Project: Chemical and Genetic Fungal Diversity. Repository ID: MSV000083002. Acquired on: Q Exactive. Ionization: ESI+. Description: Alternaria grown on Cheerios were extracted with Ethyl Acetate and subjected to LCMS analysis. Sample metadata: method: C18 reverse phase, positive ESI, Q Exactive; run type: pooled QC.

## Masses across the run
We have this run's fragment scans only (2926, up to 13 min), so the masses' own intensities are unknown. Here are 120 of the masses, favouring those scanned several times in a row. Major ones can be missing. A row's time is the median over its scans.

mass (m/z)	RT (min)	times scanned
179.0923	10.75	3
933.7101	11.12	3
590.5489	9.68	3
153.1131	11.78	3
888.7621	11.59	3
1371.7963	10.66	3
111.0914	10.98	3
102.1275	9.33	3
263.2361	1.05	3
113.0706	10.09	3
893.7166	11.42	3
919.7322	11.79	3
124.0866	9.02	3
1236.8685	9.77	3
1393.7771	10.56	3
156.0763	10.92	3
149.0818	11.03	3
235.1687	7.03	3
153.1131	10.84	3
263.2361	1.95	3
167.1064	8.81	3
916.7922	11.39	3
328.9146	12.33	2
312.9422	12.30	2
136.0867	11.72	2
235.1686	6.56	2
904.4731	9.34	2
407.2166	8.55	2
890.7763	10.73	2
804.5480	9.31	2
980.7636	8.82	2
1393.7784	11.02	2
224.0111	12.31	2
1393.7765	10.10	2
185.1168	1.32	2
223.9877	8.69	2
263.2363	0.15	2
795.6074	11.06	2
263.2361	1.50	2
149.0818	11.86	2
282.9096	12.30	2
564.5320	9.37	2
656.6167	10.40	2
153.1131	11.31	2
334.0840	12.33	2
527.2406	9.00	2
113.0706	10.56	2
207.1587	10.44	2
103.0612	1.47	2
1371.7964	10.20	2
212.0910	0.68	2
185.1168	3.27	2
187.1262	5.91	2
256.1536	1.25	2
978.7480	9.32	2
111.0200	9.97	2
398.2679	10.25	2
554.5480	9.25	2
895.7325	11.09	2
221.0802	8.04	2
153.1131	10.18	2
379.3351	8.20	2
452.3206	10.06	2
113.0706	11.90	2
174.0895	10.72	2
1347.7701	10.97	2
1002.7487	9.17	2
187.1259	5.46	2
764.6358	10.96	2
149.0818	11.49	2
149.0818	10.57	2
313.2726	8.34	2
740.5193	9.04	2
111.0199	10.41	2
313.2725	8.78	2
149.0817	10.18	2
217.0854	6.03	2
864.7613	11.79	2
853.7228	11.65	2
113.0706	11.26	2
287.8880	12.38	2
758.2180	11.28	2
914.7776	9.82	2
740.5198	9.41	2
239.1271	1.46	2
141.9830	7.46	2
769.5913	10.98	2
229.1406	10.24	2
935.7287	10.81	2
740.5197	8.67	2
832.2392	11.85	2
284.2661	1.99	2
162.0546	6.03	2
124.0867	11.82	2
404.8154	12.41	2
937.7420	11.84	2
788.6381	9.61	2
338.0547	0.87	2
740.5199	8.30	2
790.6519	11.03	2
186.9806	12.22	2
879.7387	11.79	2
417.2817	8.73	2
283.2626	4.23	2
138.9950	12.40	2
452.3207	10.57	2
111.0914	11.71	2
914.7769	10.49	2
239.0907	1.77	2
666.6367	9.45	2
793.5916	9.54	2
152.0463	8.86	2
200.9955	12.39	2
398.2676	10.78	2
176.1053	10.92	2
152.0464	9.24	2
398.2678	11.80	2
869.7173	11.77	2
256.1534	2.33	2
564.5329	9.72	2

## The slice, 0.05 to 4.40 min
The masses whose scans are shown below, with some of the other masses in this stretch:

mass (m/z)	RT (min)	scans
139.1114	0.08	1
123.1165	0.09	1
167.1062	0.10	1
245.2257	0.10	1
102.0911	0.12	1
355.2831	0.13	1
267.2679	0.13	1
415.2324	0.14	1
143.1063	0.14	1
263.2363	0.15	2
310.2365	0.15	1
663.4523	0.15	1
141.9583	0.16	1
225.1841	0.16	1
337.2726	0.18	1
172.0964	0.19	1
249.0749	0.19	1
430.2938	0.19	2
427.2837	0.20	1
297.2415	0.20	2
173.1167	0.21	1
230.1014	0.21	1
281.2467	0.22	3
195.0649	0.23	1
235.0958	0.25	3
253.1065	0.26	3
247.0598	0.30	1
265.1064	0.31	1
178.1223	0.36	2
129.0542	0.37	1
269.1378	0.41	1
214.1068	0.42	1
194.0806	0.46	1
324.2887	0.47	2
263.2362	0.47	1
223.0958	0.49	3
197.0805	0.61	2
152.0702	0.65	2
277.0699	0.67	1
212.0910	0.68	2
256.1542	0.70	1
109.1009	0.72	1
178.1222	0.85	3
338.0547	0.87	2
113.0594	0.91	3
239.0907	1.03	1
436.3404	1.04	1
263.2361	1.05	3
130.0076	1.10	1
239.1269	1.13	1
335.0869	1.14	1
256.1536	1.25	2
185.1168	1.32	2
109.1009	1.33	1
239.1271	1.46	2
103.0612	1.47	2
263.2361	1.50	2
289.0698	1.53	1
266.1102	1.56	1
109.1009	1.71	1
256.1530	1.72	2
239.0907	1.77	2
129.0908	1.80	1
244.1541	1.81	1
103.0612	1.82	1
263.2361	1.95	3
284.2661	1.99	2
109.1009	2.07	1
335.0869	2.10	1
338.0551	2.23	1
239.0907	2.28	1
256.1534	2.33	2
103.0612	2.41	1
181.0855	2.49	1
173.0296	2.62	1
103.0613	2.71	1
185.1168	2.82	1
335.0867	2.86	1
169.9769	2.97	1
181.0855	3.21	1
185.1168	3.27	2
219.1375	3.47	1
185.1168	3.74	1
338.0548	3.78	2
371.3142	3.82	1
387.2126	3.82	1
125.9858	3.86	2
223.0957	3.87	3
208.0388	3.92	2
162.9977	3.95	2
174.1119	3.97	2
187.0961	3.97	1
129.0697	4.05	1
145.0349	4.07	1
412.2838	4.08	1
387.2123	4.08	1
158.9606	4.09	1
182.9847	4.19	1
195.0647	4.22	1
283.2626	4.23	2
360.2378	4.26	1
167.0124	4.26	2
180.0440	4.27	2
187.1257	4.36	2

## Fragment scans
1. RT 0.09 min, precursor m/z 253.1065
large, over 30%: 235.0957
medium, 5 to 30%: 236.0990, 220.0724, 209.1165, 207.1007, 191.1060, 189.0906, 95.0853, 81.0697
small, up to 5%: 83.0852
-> Likely formula C13H16O5 ([M+H]+, ion C13H17O5+). Estimated probability 0.95.
Peak assignments:
- 235.0957: C13H15O4+ (H2O lost)
- 209.1165: C12H17O3+ (CO2 lost)
- 207.1007: C12H15O3+ (CH2O2 lost)
- 191.1060: C12H15O2+ (CH2O3 lost)
- 189.0906: C12H13O2+ (CH2O2 + H2O lost)
- 95.0853: C7H11+
- 83.0852: C6H11+
- 81.0697: C6H9+

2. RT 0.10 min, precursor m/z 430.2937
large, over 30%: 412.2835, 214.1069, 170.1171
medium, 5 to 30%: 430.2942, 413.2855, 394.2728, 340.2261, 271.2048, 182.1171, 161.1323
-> C26H39NO4, [M+H]+: Cn1c(O)c(C(=O)C2C3C(C)CC(C)CC3C=CC2C2(C)OC2C)c(O)c1C(C)CC or an isomer (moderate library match).
Peak assignments:
- 430.2942: C26H40NO4+ (precursor)
- 412.2835: C26H38NO3+ (H2O lost)
- 394.2728: C26H36NO2+ (2 H2O lost)
- 340.2261: C22H30NO2+ (C4H10O2 lost)
- 214.1069: C10H16NO4+
- 182.1171: C10H16NO2+
- 170.1171: C9H16NO2+
- 161.1323: C12H17+

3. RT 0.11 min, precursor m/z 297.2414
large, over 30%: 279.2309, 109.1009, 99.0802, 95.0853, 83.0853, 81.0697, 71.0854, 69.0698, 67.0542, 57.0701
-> Composition C18H33O3+; not identified further. Estimated probability 1.00.
Peak assignments:
- 279.2309: C18H31O2+ (H2O lost)
- 109.1009: C8H13+
- 99.0802: C6H11O+
- 95.0853: C7H11+
- 83.0853: C6H11+
- 81.0697: C6H9+
- 71.0854: C5H11+
- 69.0698: C5H9+
- 67.0542: C5H7+
- 57.0701: C4H9+

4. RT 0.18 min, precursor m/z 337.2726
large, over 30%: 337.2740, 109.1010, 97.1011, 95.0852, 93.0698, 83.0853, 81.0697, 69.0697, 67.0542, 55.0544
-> Composition C21H37O3+; not identified further. Estimated probability 1.00.
Peak assignments:
- 337.2740: C21H37O3+ (precursor)
- 109.1010: C8H13+
- 97.1011: C7H13+
- 95.0852: C7H11+
- 93.0698: C7H9+
- 83.0853: C6H11+
- 81.0697: C6H9+
- 69.0697: C5H9+
- 67.0542: C5H7+
- 55.0544: C4H7+

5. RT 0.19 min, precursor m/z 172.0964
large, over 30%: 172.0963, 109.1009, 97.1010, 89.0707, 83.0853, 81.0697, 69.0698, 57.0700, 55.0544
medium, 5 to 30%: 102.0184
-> Likely formula C8H13NO3 ([M+H]+, ion C8H14NO3+). Estimated probability 0.83.
Peak assignments:
- 172.0963: C8H14NO3+ (precursor)
- 102.0184: C3H4NO3+ (C5H10 lost)
- 97.1010: C7H13+ (CHNO3 lost)
- 83.0853: C6H11+ (C2H3NO3 lost)
- 81.0697: C6H9+ (C2H5NO3 lost)
- 69.0698: C5H9+
- 57.0700: C4H9+
- 55.0544: C4H7+

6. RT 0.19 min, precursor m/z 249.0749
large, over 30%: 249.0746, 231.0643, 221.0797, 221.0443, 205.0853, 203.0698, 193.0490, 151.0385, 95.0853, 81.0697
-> Composition C13H13O5+; not identified further. Estimated probability 0.98.
Peak assignments:
- 249.0746: C13H13O5+ (precursor)
- 231.0643: C13H11O4+ (H2O lost)
- 221.0797: C12H13O4+ (CO lost)
- 221.0443: C11H9O5+ (C2H4 lost)
- 205.0853: C12H13O3+ (CO2 lost)
- 203.0698: C12H11O3+ (CH2O2 lost)
- 193.0490: C10H9O4+ (C3H4O lost)
- 151.0385: C8H7O3+ (C5H6O2 lost)
- 81.0697: C6H9+

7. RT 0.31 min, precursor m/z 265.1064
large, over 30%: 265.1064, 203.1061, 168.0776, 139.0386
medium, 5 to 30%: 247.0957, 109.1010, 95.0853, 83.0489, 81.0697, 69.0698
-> Composition C14H17O5+; not identified further. Estimated probability 1.00.
Peak assignments:
- 265.1064: C14H17O5+ (precursor)
- 247.0957: C14H15O4+ (H2O lost)
- 203.1061: C13H15O2+ (CH2O3 lost)
- 168.0776: C9H12O3+•
- 139.0386: C7H7O3+
- 109.1010: C8H13+
- 95.0853: C7H11+
- 83.0489: C5H7O+
- 81.0697: C6H9+
- 69.0698: C5H9+

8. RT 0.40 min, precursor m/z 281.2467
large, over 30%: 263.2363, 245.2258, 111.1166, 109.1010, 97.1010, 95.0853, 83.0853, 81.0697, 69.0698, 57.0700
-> Composition C18H33O2+; not identified further. Estimated probability 1.00.
Peak assignments:
- 263.2363: C18H31O+ (H2O lost)
- 245.2258: C18H29+ (2 H2O lost)
- 111.1166: C8H15+
- 109.1010: C8H13+
- 97.1010: C7H13+
- 95.0853: C7H11+
- 83.0853: C6H11+
- 81.0697: C6H9+
- 69.0698: C5H9+
- 57.0700: C4H9+

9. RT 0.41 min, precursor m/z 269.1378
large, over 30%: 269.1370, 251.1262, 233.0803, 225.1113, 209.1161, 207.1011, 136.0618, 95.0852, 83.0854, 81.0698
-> Likely formula C14H20O5 ([M+H]+, ion C14H21O5+). Estimated probability 0.94.
Ranked candidates for C14H20O5 [M+H]+:
- 0.11 COc1cc(C(C)=CC(C)(O)C(C)O)oc(=O)c1C
- 0.04 COc1cc(C(C)(O)C=C(C)C(C)O)oc(=O)c1C
- 0.85 something else
Peak assignments:
- 269.1370: C14H21O5+ (precursor)
- 251.1262: C14H19O4+ (H2O lost)
- 225.1113: C12H17O4+ (C2H4O lost)
- 209.1161: C12H17O3+ (C2H4O2 lost)
- 207.1011: C12H15O3+ (C2H6O2 lost)
- 95.0852: C7H11+
- 83.0854: C6H11+
- 81.0698: C6H9+

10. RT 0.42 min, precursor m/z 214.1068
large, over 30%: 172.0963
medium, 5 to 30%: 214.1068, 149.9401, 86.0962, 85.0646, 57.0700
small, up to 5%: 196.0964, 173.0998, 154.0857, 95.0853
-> Composition C10H16NO4+; not identified further. Estimated probability 1.00.
Peak assignments:
- 214.1068: C10H16NO4+ (precursor)
- 172.0963: C8H14NO3+ (C2H2O lost)
- 86.0962: C5H12N+
- 85.0646: C5H9O+
- 57.0700: C4H9+

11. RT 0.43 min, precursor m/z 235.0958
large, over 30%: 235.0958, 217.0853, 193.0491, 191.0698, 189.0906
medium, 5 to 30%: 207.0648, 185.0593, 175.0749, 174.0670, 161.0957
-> Composition C13H15O4+; not identified further. Estimated probability 1.00.
Peak assignments:
- 235.0958: C13H15O4+ (precursor)
- 217.0853: C13H13O3+ (H2O lost)
- 207.0648: C11H11O4+ (C2H4 lost)
- 193.0491: C10H9O4+ (C3H6 lost)
- 191.0698: C11H11O3+ (C2H4O lost)
- 189.0906: C12H13O2+ (CH2O2 lost)
- 185.0593: C12H9O2+
- 175.0749: C11H11O2+ (C2H4O2 lost)
- 174.0670: C11H10O2+•
- 161.0957: C11H13O+ (C2H2O3 lost)

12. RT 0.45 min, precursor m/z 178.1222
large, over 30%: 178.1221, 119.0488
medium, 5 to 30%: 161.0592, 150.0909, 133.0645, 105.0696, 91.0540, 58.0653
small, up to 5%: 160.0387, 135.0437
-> Composition C11H16NO+; not identified further. Estimated probability 0.96.
Ranked candidates for C11H16NO [M]+:
- 0.25 (2-formylphenyl)methyl-trimethylazanium, C[N+](C)(C)Cc1ccccc1C=O
- 0.04 trimethyl(phenacyl)azanium, C[N+](C)(C)CC(=O)c1ccccc1
- 0.03 (3-formylphenyl)methyl-trimethylazanium, C[N+](C)(C)Cc1cccc(C=O)c1
- 0.68 something else
Peak assignments:
- 178.1221: C11H16NO+ (precursor)
- 150.0909: C9H12NO+ (C2H4 lost)
- 133.0645: C9H9O+ (C2H7N lost)
- 119.0488: C8H7O+ (C3H9N lost)
- 105.0696: C8H9+ (C3H7NO lost)
- 91.0540: C7H7+ (C4H9NO lost)
- 58.0653: C3H8N+

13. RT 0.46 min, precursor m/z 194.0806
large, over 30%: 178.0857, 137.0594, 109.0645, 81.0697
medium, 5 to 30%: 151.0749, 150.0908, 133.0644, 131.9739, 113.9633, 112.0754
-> Composition C10H12NO3+; not identified further. Estimated probability 0.96.
Peak assignments:
- 151.0749: C9H11O2+ (HNCO lost)
- 150.0908: C9H12NO+ (CO2 lost)
- 137.0594: C8H9O2+ (C2H3NO lost)
- 133.0644: C9H9O+ (CH3NO2 lost)
- 112.0754: C6H10NO+ (C4H2O2 lost)
- 109.0645: C7H9O+ (C3H3NO2 lost)
- 81.0697: C6H9+

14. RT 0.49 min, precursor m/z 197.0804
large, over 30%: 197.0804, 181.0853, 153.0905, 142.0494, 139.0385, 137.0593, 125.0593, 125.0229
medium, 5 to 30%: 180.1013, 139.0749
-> Composition C10H13O4+; not identified further. Estimated probability 0.99.
Peak assignments:
- 197.0804: C10H13O4+ (precursor)
- 153.0905: C9H13O2+ (CO2 lost)
- 139.0749: C8H11O2+ (C2H2O2 lost)
- 139.0385: C7H7O3+ (C3H6O lost)
- 137.0593: C8H9O2+ (C2H4O2 lost)
- 125.0593: C7H9O2+ (C3H4O2 lost)
- 125.0229: C6H5O3+ (C4H8O lost)

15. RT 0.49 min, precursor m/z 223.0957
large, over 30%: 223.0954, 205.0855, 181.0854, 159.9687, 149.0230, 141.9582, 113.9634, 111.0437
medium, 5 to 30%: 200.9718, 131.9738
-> Likely formula C12H14O4 ([M+H]+, ion C12H15O4+). Estimated probability 0.98.
Peak assignments:
- 223.0954: C12H15O4+ (precursor)
- 205.0855: C12H13O3+ (H2O lost)
- 181.0854: C10H13O3+ (C2H2O lost)
- 149.0230: C8H5O3+ (C4H10O lost)
- 111.0437: C6H7O2+

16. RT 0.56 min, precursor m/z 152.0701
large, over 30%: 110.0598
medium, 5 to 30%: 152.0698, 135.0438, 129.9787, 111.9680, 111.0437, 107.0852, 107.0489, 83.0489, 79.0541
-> Likely formula C8H9NO2 ([M+H]+, ion C8H10NO2+). Estimated probability 0.90.
Ranked candidates for C8H9NO2 [M+H]+:
- 0.04 Acetaminophen, CC(=O)Nc1ccc(O)cc1
- 0.04 3-Acetamidophenol, CC(=O)Nc1cccc(O)c1
- 0.04 2-Acetamidophenol, CC(=O)Nc1ccccc1O
- 0.88 something else
Peak assignments:
- 152.0698: C8H10NO2+ (precursor)
- 135.0438: C8H7O2+ (NH3 lost)
- 111.0437: C6H7O2+ (C2H3N lost)
- 110.0598: C6H8NO+ (C2H2O lost)
- 107.0489: C7H7O+ (CH3NO lost)
- 83.0489: C5H7O+ (C3H3NO lost)
- 79.0541: C6H7+ (C2H3NO2 lost)

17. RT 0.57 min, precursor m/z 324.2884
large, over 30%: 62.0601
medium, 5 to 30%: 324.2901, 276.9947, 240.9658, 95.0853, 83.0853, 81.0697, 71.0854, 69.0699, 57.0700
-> NAE 18:2, C20H37NO2, [M+H]+; N-acylethanolamine by its class-specific fragments. The chain is known only by its carbons and double bonds.
Peak assignments:
- 324.2901: C20H38NO2+ (precursor)
- 95.0853: C7H11+
- 83.0853: C6H11+
- 81.0697: C6H9+
- 71.0854: C5H11+
- 69.0699: C5H9+
- 62.0601: C2H8NO+
- 57.0700: C4H9+

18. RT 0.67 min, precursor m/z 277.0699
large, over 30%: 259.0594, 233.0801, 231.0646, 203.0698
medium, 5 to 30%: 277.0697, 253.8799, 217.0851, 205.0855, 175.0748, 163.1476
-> Likely formula C14H12O6 ([M+H]+, ion C14H13O6+). Estimated probability 0.96.
Peak assignments:
- 277.0697: C14H13O6+ (precursor)
- 259.0594: C14H11O5+ (H2O lost)
- 233.0801: C13H13O4+ (CO2 lost)
- 231.0646: C13H11O4+ (CH2O2 lost)
- 205.0855: C12H13O3+ (C2O3 lost)
- 203.0698: C12H11O3+ (C2H2O3 lost)
- 175.0748: C11H11O2+

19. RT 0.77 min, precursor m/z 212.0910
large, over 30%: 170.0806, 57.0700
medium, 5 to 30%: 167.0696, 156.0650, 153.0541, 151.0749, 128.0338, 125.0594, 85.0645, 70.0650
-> Composition C10H14NO4+; not identified further. Estimated probability 1.00.
Peak assignments:
- 170.0806: C8H12NO3+ (C2H2O lost)
- 167.0696: C9H11O3+ (CH3NO lost)
- 156.0650: C7H10NO3+ (C3H4O lost)
- 153.0541: C8H9O3+ (C2H5NO lost)
- 151.0749: C9H11O2+ (CH3NO2 lost)
- 128.0338: C5H6NO3+ (C5H8O lost)
- 125.0594: C7H9O2+ (C3H5NO2 lost)
- 85.0645: C5H9O+
- 70.0650: C4H8N+
- 57.0700: C4H9+

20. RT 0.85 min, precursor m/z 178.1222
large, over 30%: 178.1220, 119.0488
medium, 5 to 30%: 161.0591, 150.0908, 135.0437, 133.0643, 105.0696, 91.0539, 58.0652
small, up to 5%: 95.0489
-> Composition C11H16NO+; not identified further. Estimated probability 0.96.
Ranked candidates for C11H16NO [M]+:
- 0.25 (2-formylphenyl)methyl-trimethylazanium, C[N+](C)(C)Cc1ccccc1C=O
- 0.04 trimethyl(phenacyl)azanium, C[N+](C)(C)CC(=O)c1ccccc1
- 0.03 (3-formylphenyl)methyl-trimethylazanium, C[N+](C)(C)Cc1cccc(C=O)c1
- 0.68 something else
Peak assignments:
- 178.1220: C11H16NO+ (precursor)
- 150.0908: C9H12NO+ (C2H4 lost)
- 133.0643: C9H9O+ (C2H7N lost)
- 119.0488: C8H7O+ (C3H9N lost)
- 105.0696: C8H9+ (C3H7NO lost)
- 95.0489: C6H7O+ (C5H9N lost)
- 91.0539: C7H7+ (C4H9NO lost)
- 58.0652: C3H8N+

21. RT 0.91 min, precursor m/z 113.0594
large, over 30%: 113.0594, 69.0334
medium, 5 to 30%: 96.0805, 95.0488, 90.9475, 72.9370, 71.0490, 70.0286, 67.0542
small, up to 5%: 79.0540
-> Composition C6H9O2+; not identified further. Estimated probability 1.00.
Ranked candidates for C6H10O3 [M+H-H2O]+:
- 0.14 (Hydroxyethyl)methacrylate, C=C(C)C(=O)OCCO
- 0.86 something else
Peak assignments:
- 113.0594: C6H9O2+ (precursor)
- 95.0488: C6H7O+ (H2O lost)
- 71.0490: C4H7O+ (C2H2O lost)
- 69.0334: C4H5O+ (C2H4O lost)
- 67.0542: C5H7+ (CH2O2 lost)

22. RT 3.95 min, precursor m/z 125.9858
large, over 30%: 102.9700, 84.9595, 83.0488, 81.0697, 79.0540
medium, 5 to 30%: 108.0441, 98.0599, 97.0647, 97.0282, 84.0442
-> Unknown.

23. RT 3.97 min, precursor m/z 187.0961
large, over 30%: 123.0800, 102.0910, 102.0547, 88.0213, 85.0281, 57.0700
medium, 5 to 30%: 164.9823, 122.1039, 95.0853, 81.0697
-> Best ion formula, uncertain: C9H15O4+.

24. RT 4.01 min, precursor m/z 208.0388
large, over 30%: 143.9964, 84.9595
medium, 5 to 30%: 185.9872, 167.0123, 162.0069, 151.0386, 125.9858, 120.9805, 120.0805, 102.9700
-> Probably not a sample metabolite as such: calcium adduct ion, CaC7H10N3O2+. Estimated probability 0.63.

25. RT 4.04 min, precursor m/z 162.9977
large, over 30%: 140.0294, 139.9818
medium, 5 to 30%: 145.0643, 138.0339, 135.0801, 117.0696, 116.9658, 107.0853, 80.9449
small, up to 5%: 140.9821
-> Likely inorganic or metal-containing ion. A better scan would help confirm this. Estimated probability 0.78.

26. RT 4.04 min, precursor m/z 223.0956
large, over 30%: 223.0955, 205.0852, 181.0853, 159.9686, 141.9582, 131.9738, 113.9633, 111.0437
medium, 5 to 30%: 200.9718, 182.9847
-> Likely formula C12H14O4 ([M+H]+, ion C12H15O4+).

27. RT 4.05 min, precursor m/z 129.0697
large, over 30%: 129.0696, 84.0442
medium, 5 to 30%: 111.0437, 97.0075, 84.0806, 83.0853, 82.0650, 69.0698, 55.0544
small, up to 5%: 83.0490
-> Unknown.

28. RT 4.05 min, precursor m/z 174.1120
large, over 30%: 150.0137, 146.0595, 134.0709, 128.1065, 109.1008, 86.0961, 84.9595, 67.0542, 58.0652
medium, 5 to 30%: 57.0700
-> Likely formula C8H15NO3 ([M+H]+, ion C8H16NO3+).

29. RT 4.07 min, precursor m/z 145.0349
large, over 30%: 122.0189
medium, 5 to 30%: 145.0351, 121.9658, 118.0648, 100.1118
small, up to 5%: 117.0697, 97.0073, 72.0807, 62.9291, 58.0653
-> Unknown.

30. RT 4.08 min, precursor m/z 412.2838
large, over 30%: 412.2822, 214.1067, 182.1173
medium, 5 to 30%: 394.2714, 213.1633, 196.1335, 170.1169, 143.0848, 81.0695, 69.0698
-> Composition C26H38NO3+; not identified further.

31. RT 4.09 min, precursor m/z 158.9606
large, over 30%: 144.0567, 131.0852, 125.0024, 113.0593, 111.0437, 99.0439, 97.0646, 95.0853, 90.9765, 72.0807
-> Probably not a sample metabolite as such: iron adduct ion, FeC3H5NO3+. A better scan would help confirm this. Estimated probability 0.94.

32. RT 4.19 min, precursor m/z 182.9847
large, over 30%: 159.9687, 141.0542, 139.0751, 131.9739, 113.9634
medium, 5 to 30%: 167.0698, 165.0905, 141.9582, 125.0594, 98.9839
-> Probably not a sample metabolite as such: iron adduct ion, FeC5H7N2O2+. Estimated probability 0.94.

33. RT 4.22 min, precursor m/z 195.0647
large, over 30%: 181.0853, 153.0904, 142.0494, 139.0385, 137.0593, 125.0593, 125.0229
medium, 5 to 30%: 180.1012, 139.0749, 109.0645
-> Likely formula C10H10O4 ([M+H]+, ion C10H11O4+). Estimated probability 0.80.
Peak assignments:
- 139.0749: C8H11O2+ (C2O2 lost)
- 139.0385: C7H7O3+ (C3H4O lost)
- 137.0593: C8H9O2+ (C2H2O2 lost)
- 125.0593: C7H9O2+ (C3H2O2 lost)
- 125.0229: C6H5O3+ (C4H6O lost)
- 109.0645: C7H9O+ (C3H2O3 lost)

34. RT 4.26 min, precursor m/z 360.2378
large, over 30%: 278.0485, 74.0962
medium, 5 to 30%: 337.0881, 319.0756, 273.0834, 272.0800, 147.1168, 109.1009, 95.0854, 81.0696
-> Fragments with one fitting formula: 147.1168 C11H15+, 109.1009 C8H13+, 95.0854 C7H11+, 81.0696 C6H9+, 74.0962 C4H12N+.

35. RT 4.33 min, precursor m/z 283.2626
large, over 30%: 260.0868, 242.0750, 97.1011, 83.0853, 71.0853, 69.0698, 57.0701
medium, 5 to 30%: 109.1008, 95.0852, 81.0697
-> Composition C18H35O2+; not identified further. Estimated probability 1.00. Class: Fatty Acyls.
Peak assignments:
- 109.1008: C8H13+
- 97.1011: C7H13+
- 95.0852: C7H11+
- 83.0853: C6H11+
- 81.0697: C6H9+
- 71.0853: C5H11+
- 69.0698: C5H9+
- 57.0701: C4H9+

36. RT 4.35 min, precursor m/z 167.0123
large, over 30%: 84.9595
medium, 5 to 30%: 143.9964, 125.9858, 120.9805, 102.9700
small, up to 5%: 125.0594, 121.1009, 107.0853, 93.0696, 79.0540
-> Likely inorganic or metal-containing ion. Estimated probability 0.80.

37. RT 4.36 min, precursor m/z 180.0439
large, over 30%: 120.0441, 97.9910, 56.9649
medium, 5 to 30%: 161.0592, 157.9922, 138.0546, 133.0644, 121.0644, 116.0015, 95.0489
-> No confident match or formula.

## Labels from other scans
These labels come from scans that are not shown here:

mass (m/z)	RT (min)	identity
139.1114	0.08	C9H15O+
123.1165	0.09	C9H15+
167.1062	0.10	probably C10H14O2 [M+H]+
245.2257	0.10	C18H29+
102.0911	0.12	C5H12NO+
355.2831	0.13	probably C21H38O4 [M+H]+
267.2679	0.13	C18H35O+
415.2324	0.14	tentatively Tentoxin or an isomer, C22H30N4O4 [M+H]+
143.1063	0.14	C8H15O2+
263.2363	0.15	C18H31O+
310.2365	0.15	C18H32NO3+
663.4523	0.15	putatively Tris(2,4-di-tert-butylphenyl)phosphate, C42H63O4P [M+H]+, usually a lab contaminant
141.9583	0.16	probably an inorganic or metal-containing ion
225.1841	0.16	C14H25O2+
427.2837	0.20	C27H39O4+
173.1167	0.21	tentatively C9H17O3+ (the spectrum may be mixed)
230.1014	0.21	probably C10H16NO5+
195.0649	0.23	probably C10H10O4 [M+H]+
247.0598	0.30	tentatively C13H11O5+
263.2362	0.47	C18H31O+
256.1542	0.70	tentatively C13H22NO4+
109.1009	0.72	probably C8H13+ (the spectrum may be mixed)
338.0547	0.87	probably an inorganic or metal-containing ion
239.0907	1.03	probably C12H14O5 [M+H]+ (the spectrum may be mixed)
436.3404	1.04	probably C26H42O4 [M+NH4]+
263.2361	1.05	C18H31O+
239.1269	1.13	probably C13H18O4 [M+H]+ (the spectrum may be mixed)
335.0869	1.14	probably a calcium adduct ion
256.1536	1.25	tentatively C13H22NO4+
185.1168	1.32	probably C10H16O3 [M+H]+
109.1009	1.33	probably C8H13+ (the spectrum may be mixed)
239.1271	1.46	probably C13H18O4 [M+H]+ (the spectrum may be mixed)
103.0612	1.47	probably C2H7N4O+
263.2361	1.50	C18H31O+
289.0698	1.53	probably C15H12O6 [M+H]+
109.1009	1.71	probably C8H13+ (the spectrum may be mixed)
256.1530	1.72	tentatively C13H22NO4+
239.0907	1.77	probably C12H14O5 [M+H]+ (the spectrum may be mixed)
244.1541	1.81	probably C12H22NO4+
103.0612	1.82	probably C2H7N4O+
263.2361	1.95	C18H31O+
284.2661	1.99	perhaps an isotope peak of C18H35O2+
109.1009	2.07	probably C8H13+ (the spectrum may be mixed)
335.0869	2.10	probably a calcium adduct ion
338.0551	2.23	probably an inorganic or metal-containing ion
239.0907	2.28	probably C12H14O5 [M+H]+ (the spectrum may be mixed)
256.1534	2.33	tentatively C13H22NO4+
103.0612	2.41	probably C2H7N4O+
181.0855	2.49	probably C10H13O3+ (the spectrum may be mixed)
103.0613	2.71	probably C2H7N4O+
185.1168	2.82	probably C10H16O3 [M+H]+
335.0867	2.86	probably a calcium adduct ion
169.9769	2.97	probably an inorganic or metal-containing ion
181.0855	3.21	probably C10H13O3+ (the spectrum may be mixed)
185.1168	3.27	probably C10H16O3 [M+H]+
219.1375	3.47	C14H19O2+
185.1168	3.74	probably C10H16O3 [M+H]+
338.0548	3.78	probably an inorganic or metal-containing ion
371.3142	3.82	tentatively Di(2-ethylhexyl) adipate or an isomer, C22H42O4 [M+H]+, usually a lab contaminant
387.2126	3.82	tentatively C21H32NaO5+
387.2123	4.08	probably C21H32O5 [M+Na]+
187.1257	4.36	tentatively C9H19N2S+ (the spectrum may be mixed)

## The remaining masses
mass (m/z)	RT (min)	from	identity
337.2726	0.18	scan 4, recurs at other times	C21H37O3+ (perhaps background, or a peak's tail)
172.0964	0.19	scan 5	probably C8H13NO3 [M+H]+
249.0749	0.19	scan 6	C13H13O5+
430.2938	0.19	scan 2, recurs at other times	tentatively CCC(C)c1c(O)c(C(=O)C2C3C(C)CC(C)CC3C=CC2C2(C)OC2C)c(O)n1C or an isomer, C26H39NO4 [M+H]+ (perhaps background, or a peak's tail)
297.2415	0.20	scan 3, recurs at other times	C18H33O3+ (perhaps background, or a peak's tail)
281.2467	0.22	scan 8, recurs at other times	C18H33O2+ (perhaps background, or a peak's tail)
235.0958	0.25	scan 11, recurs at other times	C13H15O4+ (perhaps background, or a peak's tail)
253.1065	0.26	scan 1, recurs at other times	probably C13H16O5 [M+H]+ (perhaps background, or a peak's tail)
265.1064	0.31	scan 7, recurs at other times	C14H17O5+ (perhaps background, or a peak's tail)
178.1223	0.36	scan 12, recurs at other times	C11H16NO+ (perhaps background, or a peak's tail)
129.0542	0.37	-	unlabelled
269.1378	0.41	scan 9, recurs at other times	probably C14H20O5 [M+H]+ (perhaps background, or a peak's tail)
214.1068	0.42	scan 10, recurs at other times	C10H16NO4+ (perhaps background, or a peak's tail)
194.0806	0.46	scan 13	C10H12NO3+
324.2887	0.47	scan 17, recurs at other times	NAE 18:2, C20H37NO2 [M+H]+ (perhaps background, or a peak's tail)
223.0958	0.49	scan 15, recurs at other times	probably C12H14O4 [M+H]+ (perhaps background, or a peak's tail)
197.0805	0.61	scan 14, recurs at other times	C10H13O4+ (perhaps background, or a peak's tail)
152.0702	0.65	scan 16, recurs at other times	probably C8H9NO2 [M+H]+ (perhaps background, or a peak's tail)
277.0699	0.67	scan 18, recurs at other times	probably C14H12O6 [M+H]+ (perhaps background, or a peak's tail)
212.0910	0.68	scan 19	C10H14NO4+
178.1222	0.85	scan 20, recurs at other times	C11H16NO+ (perhaps background, or a peak's tail)
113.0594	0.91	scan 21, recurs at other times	C6H9O2+ (perhaps background, or a peak's tail)
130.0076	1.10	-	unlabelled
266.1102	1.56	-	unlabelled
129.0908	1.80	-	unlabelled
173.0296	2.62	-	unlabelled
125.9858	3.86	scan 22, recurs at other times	unlabelled (perhaps background, or a peak's tail)
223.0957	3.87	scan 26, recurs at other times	probably C12H14O4 [M+H]+ (perhaps background, or a peak's tail)
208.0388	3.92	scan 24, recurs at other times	probably a calcium adduct ion (perhaps background, or a peak's tail)
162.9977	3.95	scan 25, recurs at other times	probably an inorganic or metal-containing ion (perhaps background, or a peak's tail)
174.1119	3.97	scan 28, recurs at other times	probably C8H15NO3 [M+H]+ (perhaps background, or a peak's tail)
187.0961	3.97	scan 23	tentatively C9H15O4+
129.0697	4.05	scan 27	unlabelled
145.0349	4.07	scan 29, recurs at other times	unlabelled (perhaps background, or a peak's tail)
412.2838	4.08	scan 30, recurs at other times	probably C26H38NO3+ (perhaps background, or a peak's tail)
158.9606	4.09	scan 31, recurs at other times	probably an iron adduct ion (perhaps background, or a peak's tail)
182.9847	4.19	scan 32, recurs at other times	probably an iron adduct ion (perhaps background, or a peak's tail)
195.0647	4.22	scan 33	probably C10H10O4 [M+H]+
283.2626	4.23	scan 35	C18H35O2+
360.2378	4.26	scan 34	unlabelled
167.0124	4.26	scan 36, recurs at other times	probably an inorganic or metal-containing ion (perhaps background, or a peak's tail)
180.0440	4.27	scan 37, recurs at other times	unlabelled (perhaps background, or a peak's tail)